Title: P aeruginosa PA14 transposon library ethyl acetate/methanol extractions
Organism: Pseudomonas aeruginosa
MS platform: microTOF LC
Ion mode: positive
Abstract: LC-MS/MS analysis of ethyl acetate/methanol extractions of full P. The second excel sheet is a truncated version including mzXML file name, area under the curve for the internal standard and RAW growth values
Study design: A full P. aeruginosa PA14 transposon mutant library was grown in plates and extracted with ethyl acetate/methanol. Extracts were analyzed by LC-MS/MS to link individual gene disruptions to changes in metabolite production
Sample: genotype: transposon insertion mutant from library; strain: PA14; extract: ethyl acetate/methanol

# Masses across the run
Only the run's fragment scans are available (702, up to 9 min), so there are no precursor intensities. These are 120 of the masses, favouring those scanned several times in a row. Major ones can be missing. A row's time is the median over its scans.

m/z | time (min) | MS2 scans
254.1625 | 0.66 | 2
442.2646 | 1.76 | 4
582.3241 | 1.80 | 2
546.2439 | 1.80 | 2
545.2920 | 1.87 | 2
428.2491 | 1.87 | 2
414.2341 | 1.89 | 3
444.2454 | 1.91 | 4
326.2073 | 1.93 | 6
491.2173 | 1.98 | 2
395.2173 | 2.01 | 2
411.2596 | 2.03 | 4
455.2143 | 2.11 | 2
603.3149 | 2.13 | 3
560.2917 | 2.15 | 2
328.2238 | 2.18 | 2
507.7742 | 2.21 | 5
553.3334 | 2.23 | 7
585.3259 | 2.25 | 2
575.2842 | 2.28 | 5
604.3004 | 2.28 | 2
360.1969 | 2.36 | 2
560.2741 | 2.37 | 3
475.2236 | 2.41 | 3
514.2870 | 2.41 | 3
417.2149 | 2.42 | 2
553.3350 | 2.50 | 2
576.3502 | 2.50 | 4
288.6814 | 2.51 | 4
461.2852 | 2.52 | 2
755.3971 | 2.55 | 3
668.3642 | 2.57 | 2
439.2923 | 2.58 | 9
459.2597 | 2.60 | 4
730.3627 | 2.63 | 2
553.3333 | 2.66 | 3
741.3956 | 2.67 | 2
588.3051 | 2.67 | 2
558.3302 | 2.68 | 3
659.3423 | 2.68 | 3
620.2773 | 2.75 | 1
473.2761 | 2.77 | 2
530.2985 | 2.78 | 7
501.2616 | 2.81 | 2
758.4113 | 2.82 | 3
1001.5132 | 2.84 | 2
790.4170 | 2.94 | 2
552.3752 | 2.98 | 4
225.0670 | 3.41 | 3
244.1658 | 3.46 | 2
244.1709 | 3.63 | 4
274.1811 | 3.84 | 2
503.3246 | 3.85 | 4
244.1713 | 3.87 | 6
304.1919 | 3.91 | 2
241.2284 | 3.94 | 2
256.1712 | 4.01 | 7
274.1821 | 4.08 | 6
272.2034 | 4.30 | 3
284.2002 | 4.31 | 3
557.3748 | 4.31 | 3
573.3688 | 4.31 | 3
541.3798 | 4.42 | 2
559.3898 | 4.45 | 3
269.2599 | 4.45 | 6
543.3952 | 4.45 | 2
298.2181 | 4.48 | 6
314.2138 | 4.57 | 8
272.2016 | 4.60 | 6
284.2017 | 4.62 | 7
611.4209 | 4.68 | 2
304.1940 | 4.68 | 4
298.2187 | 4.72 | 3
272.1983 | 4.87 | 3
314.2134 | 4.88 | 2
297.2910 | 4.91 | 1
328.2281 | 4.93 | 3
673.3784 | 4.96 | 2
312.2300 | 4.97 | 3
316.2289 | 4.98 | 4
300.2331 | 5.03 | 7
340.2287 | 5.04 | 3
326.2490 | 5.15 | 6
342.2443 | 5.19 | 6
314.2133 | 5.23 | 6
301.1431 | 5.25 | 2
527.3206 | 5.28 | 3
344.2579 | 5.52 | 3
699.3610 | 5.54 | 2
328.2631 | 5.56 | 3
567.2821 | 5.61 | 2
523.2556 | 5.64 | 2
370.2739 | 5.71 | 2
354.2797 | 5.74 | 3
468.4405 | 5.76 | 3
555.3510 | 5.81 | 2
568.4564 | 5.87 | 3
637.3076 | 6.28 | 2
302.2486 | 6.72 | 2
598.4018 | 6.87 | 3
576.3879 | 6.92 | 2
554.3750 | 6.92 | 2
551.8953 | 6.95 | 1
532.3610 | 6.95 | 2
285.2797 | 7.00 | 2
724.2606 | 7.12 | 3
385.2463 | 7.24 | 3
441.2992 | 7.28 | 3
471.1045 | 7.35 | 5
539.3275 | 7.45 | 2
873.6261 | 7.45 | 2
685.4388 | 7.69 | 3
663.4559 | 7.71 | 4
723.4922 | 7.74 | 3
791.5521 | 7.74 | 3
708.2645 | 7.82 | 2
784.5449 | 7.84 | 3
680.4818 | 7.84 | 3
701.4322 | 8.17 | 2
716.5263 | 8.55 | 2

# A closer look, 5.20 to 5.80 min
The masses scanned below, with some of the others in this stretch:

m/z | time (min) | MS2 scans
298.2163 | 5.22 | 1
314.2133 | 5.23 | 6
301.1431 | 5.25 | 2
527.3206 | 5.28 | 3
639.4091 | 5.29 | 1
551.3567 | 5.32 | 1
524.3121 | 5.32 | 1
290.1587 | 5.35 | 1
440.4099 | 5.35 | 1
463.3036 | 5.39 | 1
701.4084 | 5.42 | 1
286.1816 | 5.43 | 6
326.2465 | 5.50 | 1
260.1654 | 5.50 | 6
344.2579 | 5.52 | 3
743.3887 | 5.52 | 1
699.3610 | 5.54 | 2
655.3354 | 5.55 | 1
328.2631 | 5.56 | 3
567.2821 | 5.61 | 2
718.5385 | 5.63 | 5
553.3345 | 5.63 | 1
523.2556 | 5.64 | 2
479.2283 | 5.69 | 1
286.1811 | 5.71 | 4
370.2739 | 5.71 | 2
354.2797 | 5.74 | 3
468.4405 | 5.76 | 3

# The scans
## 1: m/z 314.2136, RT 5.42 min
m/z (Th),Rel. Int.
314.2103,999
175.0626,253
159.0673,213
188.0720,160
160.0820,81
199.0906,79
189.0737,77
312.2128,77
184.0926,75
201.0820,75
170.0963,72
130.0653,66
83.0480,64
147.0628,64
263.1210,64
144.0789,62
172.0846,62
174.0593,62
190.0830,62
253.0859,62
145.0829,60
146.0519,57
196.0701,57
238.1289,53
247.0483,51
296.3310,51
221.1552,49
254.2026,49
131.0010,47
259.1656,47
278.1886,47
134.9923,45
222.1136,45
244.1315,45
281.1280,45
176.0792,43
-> The ion is C20H28NO2+. This scan alone may not settle the call.

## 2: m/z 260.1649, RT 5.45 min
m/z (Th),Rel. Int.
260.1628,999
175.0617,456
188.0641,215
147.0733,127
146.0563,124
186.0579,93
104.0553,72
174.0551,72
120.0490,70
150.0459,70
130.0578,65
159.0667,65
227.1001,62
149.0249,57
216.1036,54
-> [M+H]+ of C16H21NO2; best candidate, uncertain: 2-heptyl-3-hydroxy-4(1H)-Quinolone, CCCCCCCc1nc2ccccc2c(O)c1O.

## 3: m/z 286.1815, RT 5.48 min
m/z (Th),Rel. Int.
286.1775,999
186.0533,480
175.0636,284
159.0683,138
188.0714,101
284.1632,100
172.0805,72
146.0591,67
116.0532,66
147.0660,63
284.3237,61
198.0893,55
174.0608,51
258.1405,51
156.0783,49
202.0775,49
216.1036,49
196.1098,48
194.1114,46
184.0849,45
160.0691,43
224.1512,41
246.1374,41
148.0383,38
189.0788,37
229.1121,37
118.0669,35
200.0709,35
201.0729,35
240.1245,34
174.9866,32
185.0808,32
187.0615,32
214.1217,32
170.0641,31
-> Ion formula probably C18H24NO2+.
Candidates for C18H23NO2 [M+H]+, with the chance of each: 1-hydroxy-2-(non-1-en-1-yl)quinolin-4-one, CCCCCCCC=Cc1cc(=O)c2ccccc2n1O (0.31) | 1-hydroxy-2-[(E)-non-2-enyl]quinolin-4-one, CCCCCCC=CCc1cc(=O)c2ccccc2n1O (0.04) | not listed (0.65)
Assigned peaks: m/z 286.1775 C18H24NO2+ (precursor) | m/z 216.1036 C13H14NO2+ | m/z 214.1217 C14H16NO+ | m/z 200.0709 C12H10NO2+ | m/z 198.0893 C13H12NO+ | m/z 196.1098 C14H14N+ | m/z 188.0714 C11H10NO2+ | m/z 186.0533 C11H8NO2+ | m/z 148.0383 C8H6NO2+ | m/z 146.0591 C9H8NO+ | m/z 118.0669 C8H8N+

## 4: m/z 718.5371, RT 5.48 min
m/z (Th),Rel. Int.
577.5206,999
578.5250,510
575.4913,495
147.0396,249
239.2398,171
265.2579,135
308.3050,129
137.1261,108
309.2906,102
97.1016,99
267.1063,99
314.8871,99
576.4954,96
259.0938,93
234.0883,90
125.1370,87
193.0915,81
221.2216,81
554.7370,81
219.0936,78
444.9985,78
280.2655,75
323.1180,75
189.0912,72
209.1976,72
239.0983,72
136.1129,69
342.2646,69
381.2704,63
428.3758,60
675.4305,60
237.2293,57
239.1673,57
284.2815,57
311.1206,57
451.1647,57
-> Likely formula C39H76NO8P ([M+H]+, ion C39H77NO8P+).
Assigned peaks: m/z 578.5250 C33H73NO4P+ | m/z 577.5206 C37H69O4+ | m/z 428.3758 C25H50NO4+ | m/z 342.2646 C19H36NO4+ | m/z 280.2655 C18H34NO+ | m/z 234.0883 C9H17NO4P+ | m/z 189.0912 C12H13O2+ | m/z 136.1129 C9H14N+ | m/z 97.1016 C7H13+

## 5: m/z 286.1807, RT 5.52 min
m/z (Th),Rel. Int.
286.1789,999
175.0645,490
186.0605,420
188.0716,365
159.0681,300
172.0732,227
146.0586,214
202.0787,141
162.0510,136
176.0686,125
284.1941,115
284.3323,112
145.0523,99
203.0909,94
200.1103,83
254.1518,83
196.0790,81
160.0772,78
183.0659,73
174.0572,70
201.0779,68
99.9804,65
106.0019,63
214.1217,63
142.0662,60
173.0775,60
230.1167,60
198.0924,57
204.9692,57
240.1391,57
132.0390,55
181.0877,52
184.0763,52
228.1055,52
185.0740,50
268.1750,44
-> Likely formula C18H23NO2 ([M+H]+, ion C18H24NO2+).
Candidates for C18H23NO2 [M+H]+, with the chance of each: CCCCCC=CCc1c(C)c(O)c2ccccc2[n+]1[O-] (0.19) | 1-hydroxy-2-(non-1-en-1-yl)quinolin-4-one, CCCCCCCC=Cc1cc(=O)c2ccccc2n1O (0.05) | 1-hydroxy-2-[(E)-non-2-enyl]quinolin-4-one, CCCCCCC=CCc1cc(=O)c2ccccc2n1O (0.03) | not listed (0.73)
Assigned peaks: m/z 286.1789 C18H24NO2+ (precursor) | m/z 254.1518 C17H20NO+ | m/z 240.1391 C16H18NO+ | m/z 230.1167 C14H16NO2+ | m/z 214.1217 C14H16NO+ | m/z 198.0924 C13H12NO+ | m/z 188.0716 C11H10NO2+ | m/z 184.0763 C12H10NO+ | m/z 160.0772 C10H10NO+ | m/z 146.0586 C9H8NO+ | m/z 142.0662 C10H8N+

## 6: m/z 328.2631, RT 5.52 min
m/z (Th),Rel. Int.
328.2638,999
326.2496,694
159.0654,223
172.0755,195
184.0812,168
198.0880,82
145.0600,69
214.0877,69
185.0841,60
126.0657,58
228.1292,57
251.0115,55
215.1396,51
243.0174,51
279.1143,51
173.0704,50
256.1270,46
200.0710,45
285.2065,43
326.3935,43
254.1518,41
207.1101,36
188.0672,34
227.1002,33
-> Ion formula probably C22H34NO+. This scan alone may not settle the call.

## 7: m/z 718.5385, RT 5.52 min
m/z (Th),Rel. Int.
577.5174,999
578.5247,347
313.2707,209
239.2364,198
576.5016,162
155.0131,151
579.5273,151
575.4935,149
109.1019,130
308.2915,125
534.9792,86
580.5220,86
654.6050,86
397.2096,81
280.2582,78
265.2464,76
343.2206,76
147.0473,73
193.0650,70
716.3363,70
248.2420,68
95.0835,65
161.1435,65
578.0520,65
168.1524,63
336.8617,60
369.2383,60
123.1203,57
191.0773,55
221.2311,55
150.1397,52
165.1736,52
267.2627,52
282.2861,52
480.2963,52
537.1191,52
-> Likely formula C39H76NO8P ([M+H]+, ion C39H77NO8P+).
Assigned peaks: m/z 578.5247 C33H73NO4P+ | m/z 577.5174 C37H69O4+ | m/z 576.5016 C36H66NO4+ | m/z 313.2707 C19H37O3+ | m/z 308.2915 C20H38NO+ | m/z 239.2364 C16H31O+ | m/z 193.0650 C14H9O+ | m/z 109.1019 C8H13+

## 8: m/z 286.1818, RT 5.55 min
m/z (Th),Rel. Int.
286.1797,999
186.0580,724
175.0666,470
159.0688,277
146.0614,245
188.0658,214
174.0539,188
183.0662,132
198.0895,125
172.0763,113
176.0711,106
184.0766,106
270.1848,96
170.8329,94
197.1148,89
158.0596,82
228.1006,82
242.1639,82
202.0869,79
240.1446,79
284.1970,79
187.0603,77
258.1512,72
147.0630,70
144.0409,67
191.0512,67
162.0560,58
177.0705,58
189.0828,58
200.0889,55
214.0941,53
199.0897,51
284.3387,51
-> Likely formula C18H23NO2 ([M+H]+, ion C18H24NO2+).

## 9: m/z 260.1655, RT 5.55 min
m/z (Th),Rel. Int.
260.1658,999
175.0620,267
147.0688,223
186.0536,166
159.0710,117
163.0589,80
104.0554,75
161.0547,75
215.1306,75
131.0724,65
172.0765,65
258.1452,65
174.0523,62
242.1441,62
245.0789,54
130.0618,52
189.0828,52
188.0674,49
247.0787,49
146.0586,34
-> Tentatively 2-heptyl-3-hydroxy-4(1H)-Quinolone, CCCCCCCc1nc2ccccc2c(O)c1O or a related isomer (C16H21NO2, [M+H]+).

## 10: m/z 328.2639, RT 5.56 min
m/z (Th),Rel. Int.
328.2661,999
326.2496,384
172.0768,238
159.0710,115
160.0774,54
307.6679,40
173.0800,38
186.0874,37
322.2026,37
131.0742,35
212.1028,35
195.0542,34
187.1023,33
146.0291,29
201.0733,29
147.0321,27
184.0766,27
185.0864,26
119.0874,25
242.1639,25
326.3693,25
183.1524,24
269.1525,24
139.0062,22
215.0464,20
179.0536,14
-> Ion formula probably C22H34NO+. This scan alone may not settle the call.

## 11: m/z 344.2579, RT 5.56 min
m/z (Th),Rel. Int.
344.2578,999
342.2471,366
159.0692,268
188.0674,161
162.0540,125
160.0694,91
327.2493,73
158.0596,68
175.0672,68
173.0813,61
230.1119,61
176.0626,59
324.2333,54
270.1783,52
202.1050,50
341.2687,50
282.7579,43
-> Ion formula probably C22H34NO2+. This scan alone may not settle the call.

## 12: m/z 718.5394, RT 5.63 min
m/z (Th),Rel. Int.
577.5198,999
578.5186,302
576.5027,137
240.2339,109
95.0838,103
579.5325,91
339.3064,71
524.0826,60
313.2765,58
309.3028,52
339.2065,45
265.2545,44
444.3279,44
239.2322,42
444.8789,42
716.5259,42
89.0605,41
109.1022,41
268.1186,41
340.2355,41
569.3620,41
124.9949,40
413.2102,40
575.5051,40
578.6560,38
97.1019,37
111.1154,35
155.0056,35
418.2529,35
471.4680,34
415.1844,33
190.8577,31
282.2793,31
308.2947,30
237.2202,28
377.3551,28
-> Likely formula C39H76NO8P ([M+H]+, ion C39H77NO8P+).
Assigned peaks: m/z 577.5198 C37H69O4+ | m/z 339.3064 C25H39+ | m/z 339.2065 C19H32O3P+ | m/z 268.1186 C13H18NO5+ | m/z 265.2545 C18H33O+ | m/z 240.2339 C15H30NO+ | m/z 109.1022 C8H13+ | m/z 95.0838 C7H11+

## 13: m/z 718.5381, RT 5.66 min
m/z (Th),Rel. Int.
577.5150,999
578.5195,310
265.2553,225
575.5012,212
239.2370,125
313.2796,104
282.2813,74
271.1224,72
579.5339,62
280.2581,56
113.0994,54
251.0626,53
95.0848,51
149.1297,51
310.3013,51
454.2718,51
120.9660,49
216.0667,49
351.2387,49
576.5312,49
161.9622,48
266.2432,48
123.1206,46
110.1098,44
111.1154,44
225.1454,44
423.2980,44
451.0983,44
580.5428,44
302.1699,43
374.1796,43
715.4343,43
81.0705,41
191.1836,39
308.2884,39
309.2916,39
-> A weak lead: PE 34:1, C39H76NO8P, [M+H]+.
Assigned peaks: m/z 579.5339 C37H71O4+ | m/z 577.5150 C37H69O4+ | m/z 282.2813 C18H36NO+ | m/z 265.2553 C18H33O+ | m/z 239.2370 C16H31O+ | m/z 216.0667 C12H10NO3+ | m/z 111.1154 C8H15+ | m/z 95.0848 C7H11+ | m/z 81.0705 C6H9+

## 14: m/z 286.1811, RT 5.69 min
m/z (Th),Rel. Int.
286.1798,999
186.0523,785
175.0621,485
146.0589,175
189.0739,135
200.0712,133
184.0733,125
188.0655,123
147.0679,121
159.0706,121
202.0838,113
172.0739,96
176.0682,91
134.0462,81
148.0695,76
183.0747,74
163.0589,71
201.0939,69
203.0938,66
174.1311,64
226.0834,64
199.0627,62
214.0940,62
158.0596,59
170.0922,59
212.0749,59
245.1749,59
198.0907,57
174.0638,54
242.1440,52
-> Likely formula C18H23NO2 ([M+H]+, ion C18H24NO2+).

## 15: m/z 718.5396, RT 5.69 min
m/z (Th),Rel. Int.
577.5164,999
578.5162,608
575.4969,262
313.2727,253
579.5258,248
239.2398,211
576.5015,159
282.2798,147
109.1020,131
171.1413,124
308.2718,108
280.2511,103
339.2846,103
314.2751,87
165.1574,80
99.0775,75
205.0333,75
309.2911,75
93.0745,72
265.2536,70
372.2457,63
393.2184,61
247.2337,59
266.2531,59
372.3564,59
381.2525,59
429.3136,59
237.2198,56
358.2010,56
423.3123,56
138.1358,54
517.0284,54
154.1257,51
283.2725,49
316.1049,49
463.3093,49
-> Likely formula C39H76NO8P ([M+H]+, ion C39H77NO8P+). Class: Glycerophospholipids.
Assigned peaks: m/z 578.5162 C36H68NO4+ | m/z 577.5164 C37H69O4+ | m/z 576.5015 C36H66NO4+ | m/z 429.3136 C24H46O4P+ | m/z 423.3123 C25H43O5+ | m/z 313.2727 C19H37O3+ | m/z 282.2798 C18H36NO+ | m/z 265.2536 C18H33O+ | m/z 237.2198 C16H29O+ | m/z 109.1020 C8H13+

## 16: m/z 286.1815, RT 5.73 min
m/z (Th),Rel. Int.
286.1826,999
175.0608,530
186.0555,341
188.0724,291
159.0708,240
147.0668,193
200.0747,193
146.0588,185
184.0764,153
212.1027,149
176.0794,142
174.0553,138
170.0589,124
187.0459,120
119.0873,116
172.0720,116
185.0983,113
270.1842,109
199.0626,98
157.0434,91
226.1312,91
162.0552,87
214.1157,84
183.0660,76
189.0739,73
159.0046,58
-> Ion formula probably C18H24NO2+.
Candidates for C18H23NO2 [M+H]+, with the chance of each: 1-hydroxy-2-(non-1-en-1-yl)quinolin-4-one, CCCCCCCC=Cc1cc(=O)c2ccccc2n1O (0.14) | not listed (0.86)
Assigned peaks: m/z 286.1826 C18H24NO2+ (precursor) | m/z 188.0724 C11H10NO2+ | m/z 186.0555 C11H8NO2+ | m/z 184.0764 C12H10NO+ | m/z 174.0553 C10H8NO2+ | m/z 170.0589 C11H8NO+ | m/z 162.0552 C9H8NO2+ | m/z 146.0588 C9H8NO+ | m/z 119.0873 C9H11+

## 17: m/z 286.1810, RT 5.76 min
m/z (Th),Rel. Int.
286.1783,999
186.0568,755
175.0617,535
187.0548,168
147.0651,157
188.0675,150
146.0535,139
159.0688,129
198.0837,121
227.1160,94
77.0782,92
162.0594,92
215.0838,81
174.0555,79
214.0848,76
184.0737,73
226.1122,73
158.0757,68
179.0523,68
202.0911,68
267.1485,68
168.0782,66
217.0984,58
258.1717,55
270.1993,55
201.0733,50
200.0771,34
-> Ion formula probably C18H24NO2+.
Candidates for C18H23NO2 [M+H]+, with the chance of each: 1-hydroxy-2-(non-1-en-1-yl)quinolin-4-one, CCCCCCCC=Cc1cc(=O)c2ccccc2n1O (0.37) | not listed (0.63)
Assigned peaks: m/z 286.1783 C18H24NO2+ (precursor) | m/z 214.0848 C13H12NO2+ | m/z 186.0568 C11H8NO2+ | m/z 174.0555 C10H8NO2+

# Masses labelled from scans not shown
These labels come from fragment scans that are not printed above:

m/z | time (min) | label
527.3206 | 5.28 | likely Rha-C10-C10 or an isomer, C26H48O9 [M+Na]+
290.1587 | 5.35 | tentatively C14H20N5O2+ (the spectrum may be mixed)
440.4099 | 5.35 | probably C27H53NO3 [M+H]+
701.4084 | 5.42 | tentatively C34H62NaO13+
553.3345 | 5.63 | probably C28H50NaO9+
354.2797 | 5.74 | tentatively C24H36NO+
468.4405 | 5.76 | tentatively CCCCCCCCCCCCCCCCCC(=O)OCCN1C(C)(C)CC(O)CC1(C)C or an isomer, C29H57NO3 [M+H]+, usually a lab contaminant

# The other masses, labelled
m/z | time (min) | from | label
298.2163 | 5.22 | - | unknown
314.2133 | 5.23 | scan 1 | probably C20H28NO2+
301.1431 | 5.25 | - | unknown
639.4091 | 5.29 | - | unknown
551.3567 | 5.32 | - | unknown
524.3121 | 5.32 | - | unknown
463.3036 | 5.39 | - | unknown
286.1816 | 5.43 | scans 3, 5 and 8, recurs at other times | probably C18H23NO2 [M+H]+ (perhaps background, or a peak's tail)
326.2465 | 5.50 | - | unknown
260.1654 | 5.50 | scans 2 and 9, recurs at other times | tentatively 2-heptyl-3-hydroxy-4(1H)-Quinolone, C16H21NO2 [M+H]+ (perhaps background, or a peak's tail)
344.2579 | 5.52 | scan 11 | tentatively C22H34NO2+
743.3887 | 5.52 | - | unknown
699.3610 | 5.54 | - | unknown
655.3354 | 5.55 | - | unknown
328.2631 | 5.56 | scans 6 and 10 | tentatively C22H34NO+
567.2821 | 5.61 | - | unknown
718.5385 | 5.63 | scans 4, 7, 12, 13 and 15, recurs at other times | tentatively PE 34:1, C39H76NO8P [M+H]+ (perhaps background, or a peak's tail)
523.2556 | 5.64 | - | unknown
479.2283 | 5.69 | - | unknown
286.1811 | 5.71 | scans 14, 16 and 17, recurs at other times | probably C18H23NO2 [M+H]+ (perhaps background, or a peak's tail)
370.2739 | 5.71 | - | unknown